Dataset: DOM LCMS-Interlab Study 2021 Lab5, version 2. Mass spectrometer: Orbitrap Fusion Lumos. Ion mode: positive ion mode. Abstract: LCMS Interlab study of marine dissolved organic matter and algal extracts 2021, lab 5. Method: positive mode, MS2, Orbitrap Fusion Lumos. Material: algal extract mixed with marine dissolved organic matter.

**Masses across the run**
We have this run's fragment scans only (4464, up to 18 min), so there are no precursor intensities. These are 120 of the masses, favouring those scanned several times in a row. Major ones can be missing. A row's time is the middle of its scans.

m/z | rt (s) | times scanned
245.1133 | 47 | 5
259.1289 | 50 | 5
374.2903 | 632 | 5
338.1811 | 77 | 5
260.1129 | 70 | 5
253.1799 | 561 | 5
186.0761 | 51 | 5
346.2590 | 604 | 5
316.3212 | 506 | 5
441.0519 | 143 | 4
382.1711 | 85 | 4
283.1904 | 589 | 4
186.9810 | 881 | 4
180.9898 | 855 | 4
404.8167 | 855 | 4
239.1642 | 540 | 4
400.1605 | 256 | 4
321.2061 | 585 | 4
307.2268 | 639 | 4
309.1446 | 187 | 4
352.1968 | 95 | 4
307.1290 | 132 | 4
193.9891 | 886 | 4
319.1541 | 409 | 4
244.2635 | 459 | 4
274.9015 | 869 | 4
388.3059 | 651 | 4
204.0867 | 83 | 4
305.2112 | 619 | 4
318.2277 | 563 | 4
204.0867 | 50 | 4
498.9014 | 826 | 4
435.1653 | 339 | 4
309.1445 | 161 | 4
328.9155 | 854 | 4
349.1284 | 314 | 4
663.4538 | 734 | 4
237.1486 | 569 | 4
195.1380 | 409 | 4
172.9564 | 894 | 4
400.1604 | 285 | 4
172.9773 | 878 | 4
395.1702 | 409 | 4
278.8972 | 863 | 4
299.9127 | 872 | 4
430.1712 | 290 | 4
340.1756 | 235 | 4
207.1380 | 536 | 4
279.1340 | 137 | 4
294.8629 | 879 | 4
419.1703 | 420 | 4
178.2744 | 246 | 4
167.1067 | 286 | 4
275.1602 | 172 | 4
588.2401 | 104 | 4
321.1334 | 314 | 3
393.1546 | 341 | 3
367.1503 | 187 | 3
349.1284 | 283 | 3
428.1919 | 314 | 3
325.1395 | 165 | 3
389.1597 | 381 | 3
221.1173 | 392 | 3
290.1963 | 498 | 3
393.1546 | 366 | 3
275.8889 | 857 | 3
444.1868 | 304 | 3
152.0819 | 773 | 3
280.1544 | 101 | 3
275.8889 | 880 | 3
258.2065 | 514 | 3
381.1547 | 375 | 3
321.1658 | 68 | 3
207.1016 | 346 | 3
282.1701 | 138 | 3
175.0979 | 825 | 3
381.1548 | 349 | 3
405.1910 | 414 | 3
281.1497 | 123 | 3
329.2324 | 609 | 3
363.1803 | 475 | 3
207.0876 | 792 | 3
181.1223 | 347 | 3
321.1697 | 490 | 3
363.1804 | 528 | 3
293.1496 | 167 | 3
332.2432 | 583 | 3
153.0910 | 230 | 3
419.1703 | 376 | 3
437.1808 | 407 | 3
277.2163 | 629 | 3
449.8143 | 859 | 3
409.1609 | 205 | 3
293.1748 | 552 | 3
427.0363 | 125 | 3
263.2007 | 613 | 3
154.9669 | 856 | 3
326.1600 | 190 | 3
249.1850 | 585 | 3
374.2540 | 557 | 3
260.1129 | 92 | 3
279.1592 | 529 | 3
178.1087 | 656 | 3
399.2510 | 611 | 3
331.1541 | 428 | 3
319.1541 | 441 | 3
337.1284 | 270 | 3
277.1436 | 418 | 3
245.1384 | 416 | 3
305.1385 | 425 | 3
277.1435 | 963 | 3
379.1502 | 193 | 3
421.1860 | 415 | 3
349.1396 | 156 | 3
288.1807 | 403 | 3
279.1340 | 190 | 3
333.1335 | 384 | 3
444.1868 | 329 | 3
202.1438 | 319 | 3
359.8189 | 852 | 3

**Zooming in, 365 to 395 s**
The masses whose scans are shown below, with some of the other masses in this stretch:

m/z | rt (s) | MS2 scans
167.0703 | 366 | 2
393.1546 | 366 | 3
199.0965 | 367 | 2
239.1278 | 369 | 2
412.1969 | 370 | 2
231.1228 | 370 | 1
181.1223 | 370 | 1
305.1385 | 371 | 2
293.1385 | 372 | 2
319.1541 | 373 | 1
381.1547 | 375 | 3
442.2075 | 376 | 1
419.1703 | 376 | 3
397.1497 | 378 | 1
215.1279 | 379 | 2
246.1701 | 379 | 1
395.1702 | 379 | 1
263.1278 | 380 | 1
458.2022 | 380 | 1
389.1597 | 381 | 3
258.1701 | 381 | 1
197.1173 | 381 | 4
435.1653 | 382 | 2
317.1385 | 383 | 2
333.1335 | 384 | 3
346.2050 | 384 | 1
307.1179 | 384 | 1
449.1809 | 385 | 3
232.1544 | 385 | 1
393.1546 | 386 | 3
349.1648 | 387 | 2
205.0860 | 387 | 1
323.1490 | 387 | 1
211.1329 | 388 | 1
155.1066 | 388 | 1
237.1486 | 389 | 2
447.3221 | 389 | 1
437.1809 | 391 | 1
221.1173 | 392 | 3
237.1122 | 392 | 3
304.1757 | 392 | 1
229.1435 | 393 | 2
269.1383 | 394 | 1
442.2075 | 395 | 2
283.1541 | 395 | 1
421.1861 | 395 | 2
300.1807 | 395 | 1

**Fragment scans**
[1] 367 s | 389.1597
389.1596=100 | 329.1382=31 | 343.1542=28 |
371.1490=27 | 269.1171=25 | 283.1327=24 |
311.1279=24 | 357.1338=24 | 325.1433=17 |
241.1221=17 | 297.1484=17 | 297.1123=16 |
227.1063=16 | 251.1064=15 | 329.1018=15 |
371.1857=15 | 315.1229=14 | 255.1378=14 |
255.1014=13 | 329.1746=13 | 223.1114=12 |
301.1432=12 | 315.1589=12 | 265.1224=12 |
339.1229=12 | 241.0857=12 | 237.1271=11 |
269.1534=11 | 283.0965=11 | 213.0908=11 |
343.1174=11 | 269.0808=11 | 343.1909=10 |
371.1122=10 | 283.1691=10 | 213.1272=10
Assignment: Ion formula C21H25O7+; adduct and structure open.
Peaks:
389.1596: C21H25O7+ precursor
371.1490: C21H23O6+ (H2O lost)
343.1542: C20H23O5+ (CH2O2 lost)
343.1174: C19H19O6+ (C2H6O lost)
339.1229: C20H19O5+
329.1382: C19H21O5+ (C2H4O2 lost)
329.1018: C18H17O6+ (C3H8O lost)
325.1433: C20H21O4+ (CH2O2 + H2O lost)
315.1589: C19H23O4+ (C2H2O3 lost)
315.1229: C18H19O5+ (C3H6O2 lost)
311.1279: C19H19O4+ (C2H6O3 lost)
301.1432: C18H21O4+ (C3H4O3 lost)
297.1484: C19H21O3+ (C2H4O4 lost)
297.1123: C18H17O4+ (C3H8O3 lost)
283.1691: C19H23O2+
283.1327: C18H19O3+
283.0965: C17H15O4+
269.1534: C18H21O2+
269.1171: C17H17O3+
269.0808: C16H13O4+
265.1224: C18H17O2+
255.1378: C17H19O2+
255.1014: C16H15O3+
251.1064: C17H15O2+
241.1221: C16H17O2+
241.0857: C15H13O3+
237.1271: C17H17O+
227.1063: C15H15O2+
223.1114: C16H15O+
213.1272: C15H17O+
213.0908: C14H13O2+

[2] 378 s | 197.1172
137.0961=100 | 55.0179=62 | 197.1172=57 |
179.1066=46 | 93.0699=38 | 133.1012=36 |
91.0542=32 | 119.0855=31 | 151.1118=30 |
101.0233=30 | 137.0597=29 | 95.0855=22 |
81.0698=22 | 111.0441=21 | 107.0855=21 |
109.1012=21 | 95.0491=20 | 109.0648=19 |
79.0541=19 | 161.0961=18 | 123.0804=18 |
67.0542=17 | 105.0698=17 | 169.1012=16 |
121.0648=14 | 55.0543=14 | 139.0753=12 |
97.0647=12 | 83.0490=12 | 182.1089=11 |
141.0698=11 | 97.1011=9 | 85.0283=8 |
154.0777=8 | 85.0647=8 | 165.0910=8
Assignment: Ion formula C11H17O3+; adduct and structure open.
Peaks:
197.1172: C11H17O3+ precursor
179.1066: C11H15O2+ (H2O lost)
165.0910: C10H13O2+ (CH4O lost)
161.0961: C11H13O+ (2 H2O lost)
151.1118: C10H15O+ (CH2O2 lost)
139.0753: C8H11O2+ (C3H6O lost)
137.0961: C9H13O+ (C2H4O2 lost)
137.0597: C8H9O2+ (C3H8O lost)
133.1012: C10H13+ (CH2O2 + H2O lost)
123.0804: C8H11O+ (C3H6O2 lost)
121.0648: C8H9O+ (C3H8O2 lost)
119.0855: C9H11+ (C2H6O3 lost)
111.0441: C6H7O2+ (C5H10O lost)
109.1012: C8H13+ (C3H4O3 lost)
109.0648: C7H9O+ (C4H8O2 lost)
107.0855: C8H11+ (C3H6O3 lost)
105.0698: C8H9+ (C3H8O3 lost)
101.0233: C4H5O3+ (C7H12 lost)
97.1011: C7H13+
97.0647: C6H9O+
95.0855: C7H11+
95.0491: C6H7O+
93.0699: C7H9+
91.0542: C7H7+
85.0647: C5H9O+
85.0283: C4H5O2+
83.0490: C5H7O+
81.0698: C6H9+
79.0541: C6H7+
67.0542: C5H7+
55.0543: C4H7+
55.0179: C3H3O+

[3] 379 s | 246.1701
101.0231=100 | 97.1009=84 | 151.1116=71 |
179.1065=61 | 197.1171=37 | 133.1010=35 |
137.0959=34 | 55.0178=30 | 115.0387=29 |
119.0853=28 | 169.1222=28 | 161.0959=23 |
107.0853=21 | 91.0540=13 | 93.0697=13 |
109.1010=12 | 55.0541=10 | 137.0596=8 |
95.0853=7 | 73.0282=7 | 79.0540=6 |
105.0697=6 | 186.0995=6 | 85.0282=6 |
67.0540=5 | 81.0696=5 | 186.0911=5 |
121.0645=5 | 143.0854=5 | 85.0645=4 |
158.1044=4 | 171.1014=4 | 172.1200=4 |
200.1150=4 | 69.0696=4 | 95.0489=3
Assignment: Ion formula C12H24NO4+; adduct and structure open.
Peaks:
197.1171: C11H17O3+
179.1065: C11H15O2+
169.1222: C10H17O2+ (C2H7NO2 lost)
161.0959: C11H13O+
151.1116: C10H15O+
143.0854: C11H11+
137.0959: C9H13O+
133.1010: C10H13+
121.0645: C8H9O+
119.0853: C9H11+
115.0387: C5H7O3+
109.1010: C8H13+
107.0853: C8H11+
105.0697: C8H9+
101.0231: C4H5O3+
97.1009: C7H13+
95.0853: C7H11+
93.0697: C7H9+
91.0540: C7H7+
85.0282: C4H5O2+
81.0696: C6H9+
79.0540: C6H7+
73.0282: C3H5O2+
67.0540: C5H7+
55.0541: C4H7+
55.0178: C3H3O+

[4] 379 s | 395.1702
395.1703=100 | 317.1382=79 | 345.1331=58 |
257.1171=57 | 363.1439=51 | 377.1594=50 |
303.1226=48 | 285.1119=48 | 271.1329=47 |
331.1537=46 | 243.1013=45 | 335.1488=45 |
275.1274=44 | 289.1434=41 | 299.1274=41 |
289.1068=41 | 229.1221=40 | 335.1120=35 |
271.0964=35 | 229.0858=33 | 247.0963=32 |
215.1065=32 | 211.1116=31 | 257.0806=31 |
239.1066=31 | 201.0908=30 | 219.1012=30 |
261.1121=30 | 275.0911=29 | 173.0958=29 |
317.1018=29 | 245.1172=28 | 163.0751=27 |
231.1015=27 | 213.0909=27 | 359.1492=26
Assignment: Ion formula C20H27O8+; adduct and structure open.
Peaks:
395.1703: C20H27O8+ precursor
377.1594: C20H25O7+ (H2O lost)
363.1439: C19H23O7+ (CH4O lost)
359.1492: C20H23O6+ (2 H2O lost)
345.1331: C19H21O6+
335.1488: C18H23O6+ (C2H4O2 lost)
335.1120: C17H19O7+ (C3H8O lost)
331.1537: C19H23O5+ (CH2O2 + H2O lost)
317.1382: C18H21O5+ (C2H6O3 lost)
317.1018: C17H17O6+
303.1226: C17H19O5+ (C3H8O3 lost)
299.1274: C18H19O4+
289.1434: C17H21O4+
289.1068: C16H17O5+
285.1119: C17H17O4+
275.1274: C16H19O4+
275.0911: C15H15O5+
271.1329: C17H19O3+
261.1121: C15H17O4+
257.1171: C16H17O3+
247.0963: C14H15O4+
245.1172: C15H17O3+
243.1013: C15H15O3+
231.1015: C14H15O3+
229.1221: C15H17O2+
229.0858: C14H13O3+
219.1012: C13H15O3+
215.1065: C14H15O2+
213.0909: C14H13O2+
211.1116: C15H15O+
201.0908: C13H13O2+
173.0958: C12H13O+
163.0751: C10H11O2+

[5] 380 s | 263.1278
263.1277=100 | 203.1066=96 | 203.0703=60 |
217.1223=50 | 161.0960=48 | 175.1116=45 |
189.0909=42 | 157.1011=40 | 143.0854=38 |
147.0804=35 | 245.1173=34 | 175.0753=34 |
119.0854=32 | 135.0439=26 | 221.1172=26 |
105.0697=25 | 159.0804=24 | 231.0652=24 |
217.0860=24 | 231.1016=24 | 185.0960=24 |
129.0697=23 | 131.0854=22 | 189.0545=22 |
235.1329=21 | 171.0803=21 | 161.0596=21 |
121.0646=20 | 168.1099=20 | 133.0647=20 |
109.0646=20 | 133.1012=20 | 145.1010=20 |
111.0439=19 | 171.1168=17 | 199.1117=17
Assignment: Ion formula C15H19O4+; adduct and structure open.
Peaks:
263.1277: C15H19O4+ precursor
245.1173: C15H17O3+ (H2O lost)
235.1329: C14H19O3+ (CO lost)
231.1016: C14H15O3+ (CH4O lost)
221.1172: C13H17O3+ (C2H2O lost)
217.1223: C14H17O2+ (CH2O2 lost)
217.0860: C13H13O3+ (C2H6O lost)
203.1066: C13H15O2+ (C2H4O2 lost)
203.0703: C12H11O3+ (C3H8O lost)
199.1117: C14H15O+ (CH2O2 + H2O lost)
189.0909: C12H13O2+ (C3H6O2 lost)
189.0545: C11H9O3+ (C4H10O lost)
185.0960: C13H13O+ (C2H6O3 lost)
175.1116: C12H15O+ (C3H4O3 lost)
175.0753: C11H11O2+ (C4H8O2 lost)
171.1168: C13H15+ (C2H4O4 lost)
171.0803: C12H11O+ (C3H8O3 lost)
161.0960: C11H13O+
161.0596: C10H9O2+
159.0804: C11H11O+
157.1011: C12H13+
147.0804: C10H11O+
145.1010: C11H13+
143.0854: C11H11+
135.0439: C8H7O2+
133.1012: C10H13+
133.0647: C9H9O+
131.0854: C10H11+
129.0697: C10H9+
121.0646: C8H9O+
119.0854: C9H11+
111.0439: C6H7O2+
109.0646: C7H9O+
105.0697: C8H9+

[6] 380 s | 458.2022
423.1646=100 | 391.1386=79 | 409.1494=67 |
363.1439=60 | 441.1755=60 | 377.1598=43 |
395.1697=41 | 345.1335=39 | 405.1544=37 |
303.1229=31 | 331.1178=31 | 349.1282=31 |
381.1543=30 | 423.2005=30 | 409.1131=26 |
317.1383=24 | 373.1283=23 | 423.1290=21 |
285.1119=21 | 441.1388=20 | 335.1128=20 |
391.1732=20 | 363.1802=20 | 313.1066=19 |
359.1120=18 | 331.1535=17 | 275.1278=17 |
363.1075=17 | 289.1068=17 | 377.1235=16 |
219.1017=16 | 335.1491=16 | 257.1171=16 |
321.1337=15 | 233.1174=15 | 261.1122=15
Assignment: C21H32NO10+; most likely C21H28O10 as [M+NH4]+. No structure assigned.
Peaks:
441.1755: C21H29O10+ (NH3 lost)
423.1646: C21H27O9+ (H2O + NH3 lost)
409.1494: C20H25O9+
405.1544: C21H25O8+ (2 H2O + NH3 lost)
395.1697: C20H27O8+ (CH5NO2 lost)
391.1386: C20H23O8+
381.1543: C19H25O8+ (C2H7NO2 lost)
377.1598: C20H25O7+
377.1235: C19H21O8+
373.1283: C20H21O7+
363.1802: C20H27O6+ (CH5NO4 lost)
363.1439: C19H23O7+
363.1075: C18H19O8+
359.1120: C19H19O7+
349.1282: C18H21O7+
345.1335: C19H21O6+
335.1491: C18H23O6+
331.1535: C19H23O5+
331.1178: C18H19O6+
321.1337: C17H21O6+
317.1383: C18H21O5+
313.1066: C18H17O5+
275.1278: C16H19O4+
261.1122: C15H17O4+
233.1174: C14H17O3+
219.1017: C13H15O3+

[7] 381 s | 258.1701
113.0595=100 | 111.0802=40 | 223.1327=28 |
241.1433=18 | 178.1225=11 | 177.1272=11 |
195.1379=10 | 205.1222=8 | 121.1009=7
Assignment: Ion formula C13H24NO4+; adduct and structure open.
Peaks:
241.1433: C13H21O4+ (NH3 lost)
223.1327: C13H19O3+ (H2O + NH3 lost)
205.1222: C13H17O2+ (2 H2O + NH3 lost)
195.1379: C12H19O2+ (CH5NO2 lost)
178.1225: C11H16NO+
177.1272: C12H17O+
121.1009: C9H13+
113.0595: C6H9O2+
111.0802: C7H11O+

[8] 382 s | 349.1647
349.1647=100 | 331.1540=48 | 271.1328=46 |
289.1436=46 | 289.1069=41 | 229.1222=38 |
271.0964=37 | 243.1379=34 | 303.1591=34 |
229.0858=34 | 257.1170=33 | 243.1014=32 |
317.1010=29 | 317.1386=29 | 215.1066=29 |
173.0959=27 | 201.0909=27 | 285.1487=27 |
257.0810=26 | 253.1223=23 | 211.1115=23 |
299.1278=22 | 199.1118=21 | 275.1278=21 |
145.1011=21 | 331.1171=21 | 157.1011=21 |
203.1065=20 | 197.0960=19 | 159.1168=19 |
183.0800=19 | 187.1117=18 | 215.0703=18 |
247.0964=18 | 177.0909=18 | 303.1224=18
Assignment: C19H25O6+; most likely C19H24O6 as [M+H]+. No structure assigned.
Peaks:
349.1647: C19H25O6+ precursor
331.1540: C19H23O5+ (H2O lost)
317.1386: C18H21O5+ (CH4O lost)
303.1591: C18H23O4+ (CH2O2 lost)
303.1224: C17H19O5+ (C2H6O lost)
299.1278: C18H19O4+
289.1436: C17H21O4+ (C2H4O2 lost)
289.1069: C16H17O5+ (C3H8O lost)
285.1487: C18H21O3+ (CH2O2 + H2O lost)
275.1278: C16H19O4+ (C3H6O2 lost)
271.1328: C17H19O3+ (C2H6O3 lost)
271.0964: C16H15O4+
257.1170: C16H17O3+ (C3H8O3 lost)
253.1223: C17H17O2+
247.0964: C14H15O4+
243.1379: C16H19O2+
243.1014: C15H15O3+
229.1222: C15H17O2+
229.0858: C14H13O3+
215.1066: C14H15O2+
215.0703: C13H11O3+
211.1115: C15H15O+
203.1065: C13H15O2+
201.0909: C13H13O2+
199.1118: C14H15O+
197.0960: C14H13O+
187.1117: C13H15O+
183.0800: C13H11O+
177.0909: C11H13O2+
173.0959: C12H13O+
159.1168: C12H15+
157.1011: C12H13+
145.1011: C11H13+

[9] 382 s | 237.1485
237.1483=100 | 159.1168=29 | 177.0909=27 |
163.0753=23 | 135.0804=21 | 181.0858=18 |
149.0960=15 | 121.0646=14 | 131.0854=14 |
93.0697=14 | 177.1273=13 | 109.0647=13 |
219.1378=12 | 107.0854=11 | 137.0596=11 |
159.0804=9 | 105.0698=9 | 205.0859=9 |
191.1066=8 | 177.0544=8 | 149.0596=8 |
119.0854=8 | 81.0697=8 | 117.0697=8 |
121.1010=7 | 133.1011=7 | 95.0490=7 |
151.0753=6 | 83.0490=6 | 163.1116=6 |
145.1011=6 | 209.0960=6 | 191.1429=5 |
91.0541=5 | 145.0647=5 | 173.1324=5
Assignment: C14H21O3+; most likely C14H20O3 as [M+H]+. No structure assigned.
Peaks:
237.1483: C14H21O3+ precursor
219.1378: C14H19O2+ (H2O lost)
191.1429: C13H19O+ (CH2O2 lost)
191.1066: C12H15O2+ (C2H6O lost)
181.0858: C10H13O3+ (C4H8 lost)
177.1273: C12H17O+ (C2H4O2 lost)
177.0909: C11H13O2+ (C3H8O lost)
173.1324: C13H17+ (CH2O2 + H2O lost)
163.1116: C11H15O+ (C3H6O2 lost)
163.0753: C10H11O2+ (C4H10O lost)
159.1168: C12H15+ (C2H6O3 lost)
159.0804: C11H11O+
151.0753: C9H11O2+ (C5H10O lost)
149.0960: C10H13O+ (C4H8O2 lost)
149.0596: C9H9O2+ (C5H12O lost)
145.1011: C11H13+ (C3H8O3 lost)
137.0596: C8H9O2+
135.0804: C9H11O+
133.1011: C10H13+
131.0854: C10H11+
121.1010: C9H13+
121.0646: C8H9O+
119.0854: C9H11+
117.0697: C9H9+
109.0647: C7H9O+
107.0854: C8H11+
105.0698: C8H9+
95.0490: C6H7O+
93.0697: C7H9+
91.0541: C7H7+
83.0490: C5H7O+
81.0697: C6H9+

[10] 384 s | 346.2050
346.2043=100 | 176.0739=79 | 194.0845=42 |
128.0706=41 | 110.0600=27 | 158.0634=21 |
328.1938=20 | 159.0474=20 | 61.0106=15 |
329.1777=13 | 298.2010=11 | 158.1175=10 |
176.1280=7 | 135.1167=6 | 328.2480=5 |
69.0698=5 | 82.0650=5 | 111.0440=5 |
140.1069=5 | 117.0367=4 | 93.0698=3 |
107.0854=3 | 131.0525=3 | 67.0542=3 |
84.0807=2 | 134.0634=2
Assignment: Tentative composition C17H32NO4S+.
Peaks:
346.2043: C17H32NO4S+ precursor
329.1777: C17H29O4S+ (NH3 lost)
328.1938: C17H30NO3S+ (H2O lost)
298.2010: C16H28NO4+ (CH4S lost)
194.0845: C7H16NO3S+
176.1280: C8H18NO3+
176.0739: C7H14NO2S+
159.0474: C7H11O2S+
158.1175: C8H16NO2+
158.0634: C7H12NOS+
140.1069: C8H14NO+
135.1167: C10H15+
128.0706: C6H10NO2+
117.0367: C5H9OS+
111.0440: C6H7O2+
110.0600: C6H8NO+
82.0650: C5H8N+
69.0698: C5H9+
61.0106: C2H5S+

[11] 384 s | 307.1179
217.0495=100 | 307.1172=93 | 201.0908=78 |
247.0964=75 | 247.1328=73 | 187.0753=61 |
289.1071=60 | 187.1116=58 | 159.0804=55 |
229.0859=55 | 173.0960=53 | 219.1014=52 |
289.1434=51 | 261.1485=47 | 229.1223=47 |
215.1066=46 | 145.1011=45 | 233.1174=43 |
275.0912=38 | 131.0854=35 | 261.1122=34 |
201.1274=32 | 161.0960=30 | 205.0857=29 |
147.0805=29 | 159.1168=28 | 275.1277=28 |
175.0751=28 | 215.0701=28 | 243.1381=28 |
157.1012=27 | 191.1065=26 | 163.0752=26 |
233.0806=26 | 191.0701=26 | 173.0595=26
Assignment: Ion formula C16H19O6+; adduct and structure open.
Peaks:
307.1172: C16H19O6+ precursor
289.1071: C16H17O5+ (H2O lost)
275.0912: C15H15O5+ (CH4O lost)
261.1122: C15H17O4+ (CH2O2 lost)
247.0964: C14H15O4+ (C2H4O2 lost)
233.1174: C14H17O3+ (C2H2O3 lost)
233.0806: C13H13O4+ (C3H6O2 lost)
229.1223: C15H17O2+ (CH2O4 lost)
229.0859: C14H13O3+ (C2H6O3 lost)
219.1014: C13H15O3+ (C3H4O3 lost)
217.0495: C12H9O4+ (C4H10O2 lost)
215.1066: C14H15O2+ (C2H4O4 lost)
215.0701: C13H11O3+ (C3H8O3 lost)
205.0857: C12H13O3+
201.1274: C14H17O+
201.0908: C13H13O2+
191.1065: C12H15O2+
191.0701: C11H11O3+
187.1116: C13H15O+
187.0753: C12H11O2+
175.0751: C11H11O2+
173.0960: C12H13O+
173.0595: C11H9O2+
163.0752: C10H11O2+
161.0960: C11H13O+
159.1168: C12H15+
159.0804: C11H11O+
157.1012: C12H13+
147.0805: C10H11O+
145.1011: C11H13+
131.0854: C10H11+

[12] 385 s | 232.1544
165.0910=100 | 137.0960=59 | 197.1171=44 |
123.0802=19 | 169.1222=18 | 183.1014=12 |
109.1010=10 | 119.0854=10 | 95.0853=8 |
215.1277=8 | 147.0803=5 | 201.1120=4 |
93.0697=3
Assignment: Ion formula C11H22NO4+; adduct and structure open.
Peaks:
215.1277: C11H19O4+ (NH3 lost)
201.1120: C10H17O4+ (CH5N lost)
197.1171: C11H17O3+ (H2O + NH3 lost)
183.1014: C10H15O3+
169.1222: C10H17O2+ (CH5NO2 lost)
165.0910: C10H13O2+
147.0803: C10H11O+
137.0960: C9H13O+
123.0802: C8H11O+
119.0854: C9H11+
109.1010: C8H13+
95.0853: C7H11+

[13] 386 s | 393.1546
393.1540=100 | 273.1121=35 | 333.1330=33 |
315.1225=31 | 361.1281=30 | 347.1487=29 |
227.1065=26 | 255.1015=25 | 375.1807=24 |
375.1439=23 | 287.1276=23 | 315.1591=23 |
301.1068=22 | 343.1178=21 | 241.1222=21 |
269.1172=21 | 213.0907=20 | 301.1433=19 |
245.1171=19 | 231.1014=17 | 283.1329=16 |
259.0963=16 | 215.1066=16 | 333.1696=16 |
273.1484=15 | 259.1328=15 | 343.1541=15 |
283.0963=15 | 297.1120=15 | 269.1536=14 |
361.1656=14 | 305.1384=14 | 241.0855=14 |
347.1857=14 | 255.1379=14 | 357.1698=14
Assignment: Ion formula C20H25O8+; adduct and structure open.
Peaks:
393.1540: C20H25O8+ precursor
375.1439: C20H23O7+ (H2O lost)
361.1281: C19H21O7+ (CH4O lost)
347.1487: C19H23O6+ (CH2O2 lost)
343.1178: C19H19O6+
333.1330: C18H21O6+ (C2H4O2 lost)
315.1591: C19H23O4+ (CH2O4 lost)
315.1225: C18H19O5+ (C2H6O3 lost)
305.1384: C17H21O5+ (C3H4O3 lost)
301.1433: C18H21O4+ (C2H4O4 lost)
301.1068: C17H17O5+ (C3H8O3 lost)
297.1120: C18H17O4+
287.1276: C17H19O4+
283.1329: C18H19O3+
283.0963: C17H15O4+
273.1484: C17H21O3+
273.1121: C16H17O4+
269.1536: C18H21O2+
269.1172: C17H17O3+
259.1328: C16H19O3+
259.0963: C15H15O4+
255.1379: C17H19O2+
255.1015: C16H15O3+
245.1171: C15H17O3+
241.1222: C16H17O2+
241.0855: C15H13O3+
231.1014: C14H15O3+
227.1065: C15H15O2+
215.1066: C14H15O2+
213.0907: C14H13O2+

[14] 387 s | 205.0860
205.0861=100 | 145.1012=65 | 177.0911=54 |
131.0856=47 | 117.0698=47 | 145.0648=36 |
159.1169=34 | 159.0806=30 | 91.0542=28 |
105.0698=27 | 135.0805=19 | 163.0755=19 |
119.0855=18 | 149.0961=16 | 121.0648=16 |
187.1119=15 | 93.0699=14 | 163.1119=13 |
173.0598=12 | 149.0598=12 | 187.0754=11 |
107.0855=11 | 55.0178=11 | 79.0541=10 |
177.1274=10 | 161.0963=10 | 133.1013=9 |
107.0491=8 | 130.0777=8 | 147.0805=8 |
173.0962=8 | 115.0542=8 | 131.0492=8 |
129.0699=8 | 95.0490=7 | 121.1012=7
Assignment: Ion formula C12H13O3+; adduct and structure open.
Peaks:
205.0861: C12H13O3+ precursor
187.0754: C12H11O2+ (H2O lost)
177.0911: C11H13O2+ (CO lost)
173.0598: C11H9O2+ (CH4O lost)
163.0755: C10H11O2+ (C2H2O lost)
161.0963: C11H13O+ (CO2 lost)
159.0806: C11H11O+ (CH2O2 lost)
149.0961: C10H13O+ (C2O2 lost)
149.0598: C9H9O2+ (C3H4O lost)
147.0805: C10H11O+ (C2H2O2 lost)
145.0648: C10H9O+ (C2H4O2 lost)
135.0805: C9H11O+ (C3H2O2 lost)
133.1013: C10H13+ (C2O3 lost)
131.0856: C10H11+ (C2H2O3 lost)
131.0492: C9H7O+ (C3H6O2 lost)
130.0777: C10H10+•
129.0699: C10H9+ (C2H4O3 lost)
121.1012: C9H13+ (C3O3 lost)
121.0648: C8H9O+ (C4H4O2 lost)
119.0855: C9H11+ (C3H2O3 lost)
117.0698: C9H9+ (C3H4O3 lost)
115.0542: C9H7+ (C3H6O3 lost)
107.0855: C8H11+ (C4H2O3 lost)
107.0491: C7H7O+ (C5H6O2 lost)
105.0698: C8H9+
95.0490: C6H7O+
93.0699: C7H9+
91.0542: C7H7+
79.0541: C6H7+
55.0178: C3H3O+

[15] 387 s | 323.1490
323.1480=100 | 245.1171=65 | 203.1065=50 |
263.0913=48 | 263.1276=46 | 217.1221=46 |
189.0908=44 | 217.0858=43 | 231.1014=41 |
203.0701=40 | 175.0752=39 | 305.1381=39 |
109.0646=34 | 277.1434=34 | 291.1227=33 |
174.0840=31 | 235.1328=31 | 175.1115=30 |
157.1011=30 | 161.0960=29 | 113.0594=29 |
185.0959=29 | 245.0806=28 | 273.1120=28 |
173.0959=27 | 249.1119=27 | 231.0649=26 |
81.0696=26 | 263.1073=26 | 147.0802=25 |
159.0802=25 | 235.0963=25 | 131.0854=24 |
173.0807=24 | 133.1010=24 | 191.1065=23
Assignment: C17H23O6+; most likely C17H22O6 as [M+H]+. No structure assigned.
Peaks:
323.1480: C17H23O6+ precursor
305.1381: C17H21O5+ (H2O lost)
291.1227: C16H19O5+ (CH4O lost)
277.1434: C16H21O4+ (CH2O2 lost)
273.1120: C16H17O4+
263.1276: C15H19O4+ (C2H4O2 lost)
263.0913: C14H15O5+ (C3H8O lost)
249.1119: C14H17O4+ (C3H6O2 lost)
245.1171: C15H17O3+ (C2H6O3 lost)
245.0806: C14H13O4+
235.1328: C14H19O3+ (C3H4O3 lost)
235.0963: C13H15O4+ (C4H8O2 lost)
231.1014: C14H15O3+ (C3H8O3 lost)
217.1221: C14H17O2+
217.0858: C13H13O3+
203.1065: C13H15O2+
203.0701: C12H11O3+
191.1065: C12H15O2+
189.0908: C12H13O2+
185.0959: C13H13O+
175.1115: C12H15O+
175.0752: C11H11O2+
173.0959: C12H13O+
173.0807: C8H13O4+
161.0960: C11H13O+
159.0802: C11H11O+
157.1011: C12H13+
147.0802: C10H11O+
133.1010: C10H13+
131.0854: C10H11+
113.0594: C6H9O2+
109.0646: C7H9O+
81.0696: C6H9+

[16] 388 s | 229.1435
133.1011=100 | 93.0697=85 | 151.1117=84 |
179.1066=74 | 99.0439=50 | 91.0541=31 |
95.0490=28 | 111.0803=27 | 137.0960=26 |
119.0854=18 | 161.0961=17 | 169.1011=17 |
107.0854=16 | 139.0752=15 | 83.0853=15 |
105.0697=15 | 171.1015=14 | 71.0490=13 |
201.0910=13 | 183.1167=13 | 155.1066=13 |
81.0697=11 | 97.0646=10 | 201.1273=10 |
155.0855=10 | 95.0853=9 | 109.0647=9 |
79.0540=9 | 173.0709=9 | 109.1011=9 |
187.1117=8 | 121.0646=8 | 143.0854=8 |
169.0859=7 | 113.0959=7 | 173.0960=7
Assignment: C12H21O4+; most likely C12H20O4 as [M+H]+. No structure assigned.
Peaks:
179.1066: C11H15O2+
171.1015: C9H15O3+ (C3H6O lost)
169.0859: C9H13O3+ (C3H8O lost)
161.0961: C11H13O+
155.1066: C9H15O2+ (C3H6O2 lost)
151.1117: C10H15O+ (C2H6O3 lost)
143.0854: C11H11+
139.0752: C8H11O2+ (C4H10O2 lost)
137.0960: C9H13O+ (C3H8O3 lost)
133.1011: C10H13+
121.0646: C8H9O+
119.0854: C9H11+
113.0959: C7H13O+
111.0803: C7H11O+
109.1011: C8H13+
109.0647: C7H9O+
107.0854: C8H11+
105.0697: C8H9+
99.0439: C5H7O2+
97.0646: C6H9O+
95.0853: C7H11+
95.0490: C6H7O+
93.0697: C7H9+
91.0541: C7H7+
83.0853: C6H11+
81.0697: C6H9+
79.0540: C6H7+
71.0490: C4H7O+

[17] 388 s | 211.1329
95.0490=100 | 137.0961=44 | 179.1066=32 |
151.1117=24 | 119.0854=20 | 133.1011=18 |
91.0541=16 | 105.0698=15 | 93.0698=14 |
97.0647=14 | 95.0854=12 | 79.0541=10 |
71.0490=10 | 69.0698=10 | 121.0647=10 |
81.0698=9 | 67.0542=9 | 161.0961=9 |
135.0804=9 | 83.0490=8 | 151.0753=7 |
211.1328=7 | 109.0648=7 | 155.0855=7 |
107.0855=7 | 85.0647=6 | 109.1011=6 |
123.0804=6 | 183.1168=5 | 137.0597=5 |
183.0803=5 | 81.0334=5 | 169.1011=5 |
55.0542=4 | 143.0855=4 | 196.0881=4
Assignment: Level 3: related to the [M+H]+ ion of Methyl jasmonate, CCC=CCC1C(=O)CCC1CC(=O)OC, with -CH2 (-14.0157 Da). So [M+H]+ of C12H18O3. The formula is firmer than the structure.
Peaks:
211.1328: C12H19O3+ precursor
179.1066: C11H15O2+ (CH4O lost)
161.0961: C11H13O+
151.1117: C10H15O+ (C2H4O2 lost)
151.0753: C9H11O2+ (C3H8O lost)
137.0961: C9H13O+ (C3H6O2 lost)
137.0597: C8H9O2+ (C4H10O lost)
135.0804: C9H11O+ (C3H8O2 lost)
133.1011: C10H13+ (C2H6O3 lost)
123.0804: C8H11O+ (C4H8O2 lost)
119.0854: C9H11+ (C3H8O3 lost)
109.1011: C8H13+
109.0648: C7H9O+
107.0855: C8H11+
105.0698: C8H9+
97.0647: C6H9O+
95.0854: C7H11+
95.0490: C6H7O+
93.0698: C7H9+
91.0541: C7H7+
85.0647: C5H9O+
83.0490: C5H7O+
81.0698: C6H9+
81.0334: C5H5O+
79.0541: C6H7+
71.0490: C4H7O+
69.0698: C5H9+
67.0542: C5H7+
55.0542: C4H7+

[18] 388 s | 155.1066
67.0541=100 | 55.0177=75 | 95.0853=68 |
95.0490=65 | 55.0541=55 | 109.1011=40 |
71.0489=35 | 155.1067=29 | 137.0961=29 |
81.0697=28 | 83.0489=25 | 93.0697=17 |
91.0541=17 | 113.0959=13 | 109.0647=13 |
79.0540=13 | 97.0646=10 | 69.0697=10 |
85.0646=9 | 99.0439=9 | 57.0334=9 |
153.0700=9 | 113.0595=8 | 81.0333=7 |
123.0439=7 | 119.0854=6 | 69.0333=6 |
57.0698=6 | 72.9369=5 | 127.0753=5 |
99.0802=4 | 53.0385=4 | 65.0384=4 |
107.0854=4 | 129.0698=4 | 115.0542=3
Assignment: Ion formula C9H15O2+; adduct and structure open.
Peaks:
155.1067: C9H15O2+ precursor
137.0961: C9H13O+ (H2O lost)
127.0753: C7H11O2+ (C2H4 lost)
119.0854: C9H11+ (2 H2O lost)
113.0959: C7H13O+ (C2H2O lost)
113.0595: C6H9O2+ (C3H6 lost)
109.1011: C8H13+ (CH2O2 lost)
109.0647: C7H9O+ (C2H6O lost)
99.0802: C6H11O+ (C3H4O lost)
99.0439: C5H7O2+ (C4H8 lost)
97.0646: C6H9O+ (C3H6O lost)
95.0853: C7H11+ (C2H4O2 lost)
95.0490: C6H7O+ (C3H8O lost)
93.0697: C7H9+ (C2H6O2 lost)
91.0541: C7H7+
85.0646: C5H9O+ (C4H6O lost)
83.0489: C5H7O+ (C4H8O lost)
81.0697: C6H9+ (C3H6O2 lost)
81.0333: C5H5O+ (C4H10O lost)
79.0540: C6H7+ (C3H8O2 lost)
71.0489: C4H7O+ (C5H8O lost)
69.0697: C5H9+ (C4H6O2 lost)
69.0333: C4H5O+ (C5H10O lost)
67.0541: C5H7+ (C4H8O2 lost)
57.0698: C4H9+ (C5H6O2 lost)
57.0334: C3H5O+ (C6H10O lost)
55.0541: C4H7+
55.0177: C3H3O+

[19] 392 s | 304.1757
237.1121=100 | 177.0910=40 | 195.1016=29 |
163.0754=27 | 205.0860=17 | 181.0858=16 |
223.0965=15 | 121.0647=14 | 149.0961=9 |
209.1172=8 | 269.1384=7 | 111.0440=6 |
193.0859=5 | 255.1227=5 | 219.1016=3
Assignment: C14H26NO6+; most likely C14H22O6 as [M+NH4]+. No structure assigned.
Peaks:
269.1384: C14H21O5+ (H2O + NH3 lost)
255.1227: C13H19O5+
237.1121: C13H17O4+
223.0965: C12H15O4+
209.1172: C12H17O3+
205.0860: C12H13O3+
195.1016: C11H15O3+
193.0859: C11H13O3+
177.0910: C11H13O2+
163.0754: C10H11O2+
149.0961: C10H13O+
121.0647: C8H9O+
111.0440: C6H7O2+

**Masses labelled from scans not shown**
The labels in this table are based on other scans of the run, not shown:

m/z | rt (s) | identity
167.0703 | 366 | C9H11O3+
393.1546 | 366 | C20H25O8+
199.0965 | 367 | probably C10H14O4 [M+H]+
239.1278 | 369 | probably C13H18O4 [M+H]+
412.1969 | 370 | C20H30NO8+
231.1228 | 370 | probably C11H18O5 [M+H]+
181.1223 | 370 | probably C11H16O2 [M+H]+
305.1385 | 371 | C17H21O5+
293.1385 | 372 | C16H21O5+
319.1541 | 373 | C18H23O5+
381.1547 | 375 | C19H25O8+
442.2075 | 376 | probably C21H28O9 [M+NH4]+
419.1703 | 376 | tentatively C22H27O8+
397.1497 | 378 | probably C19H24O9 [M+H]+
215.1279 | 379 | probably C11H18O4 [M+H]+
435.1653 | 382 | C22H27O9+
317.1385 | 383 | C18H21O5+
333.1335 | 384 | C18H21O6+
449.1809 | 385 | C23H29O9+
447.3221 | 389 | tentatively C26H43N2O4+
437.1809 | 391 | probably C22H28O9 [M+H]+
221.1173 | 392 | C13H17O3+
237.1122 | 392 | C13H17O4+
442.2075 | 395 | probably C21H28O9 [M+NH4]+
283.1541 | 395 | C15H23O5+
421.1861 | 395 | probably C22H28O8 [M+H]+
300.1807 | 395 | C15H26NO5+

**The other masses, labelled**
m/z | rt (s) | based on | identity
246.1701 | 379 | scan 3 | C12H24NO4+
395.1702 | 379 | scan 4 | C20H27O8+
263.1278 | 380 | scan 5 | C15H19O4+
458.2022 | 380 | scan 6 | probably C21H28O10 [M+NH4]+
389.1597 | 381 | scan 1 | C21H25O7+
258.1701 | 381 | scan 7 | C13H24NO4+
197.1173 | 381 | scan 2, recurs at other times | C11H17O3+ (perhaps background, or a peak's tail)
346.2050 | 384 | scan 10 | tentatively C17H32NO4S+
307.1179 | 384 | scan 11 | C16H19O6+
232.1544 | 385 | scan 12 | C11H22NO4+
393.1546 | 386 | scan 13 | C20H25O8+
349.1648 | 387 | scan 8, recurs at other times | probably C19H24O6 [M+H]+ (perhaps background, or a peak's tail)
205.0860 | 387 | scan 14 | C12H13O3+
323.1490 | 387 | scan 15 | probably C17H22O6 [M+H]+
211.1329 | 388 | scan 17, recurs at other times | probably C12H18O3 [M+H]+ (perhaps background, or a peak's tail)
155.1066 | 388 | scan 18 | C9H15O2+
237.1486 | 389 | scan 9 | probably C14H20O3 [M+H]+
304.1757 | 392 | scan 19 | probably C14H22O6 [M+NH4]+
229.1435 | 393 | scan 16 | probably C12H20O4 [M+H]+
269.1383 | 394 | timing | probably [M+H-H2O]+ of the molecule that gives 304.1757 (C14H22O6)

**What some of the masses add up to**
- At 392 s, 2 masses probably come from one molecule, C14H22O6: 304.1757 [M+NH4]+ and 269.1383 [M+H-H2O]+.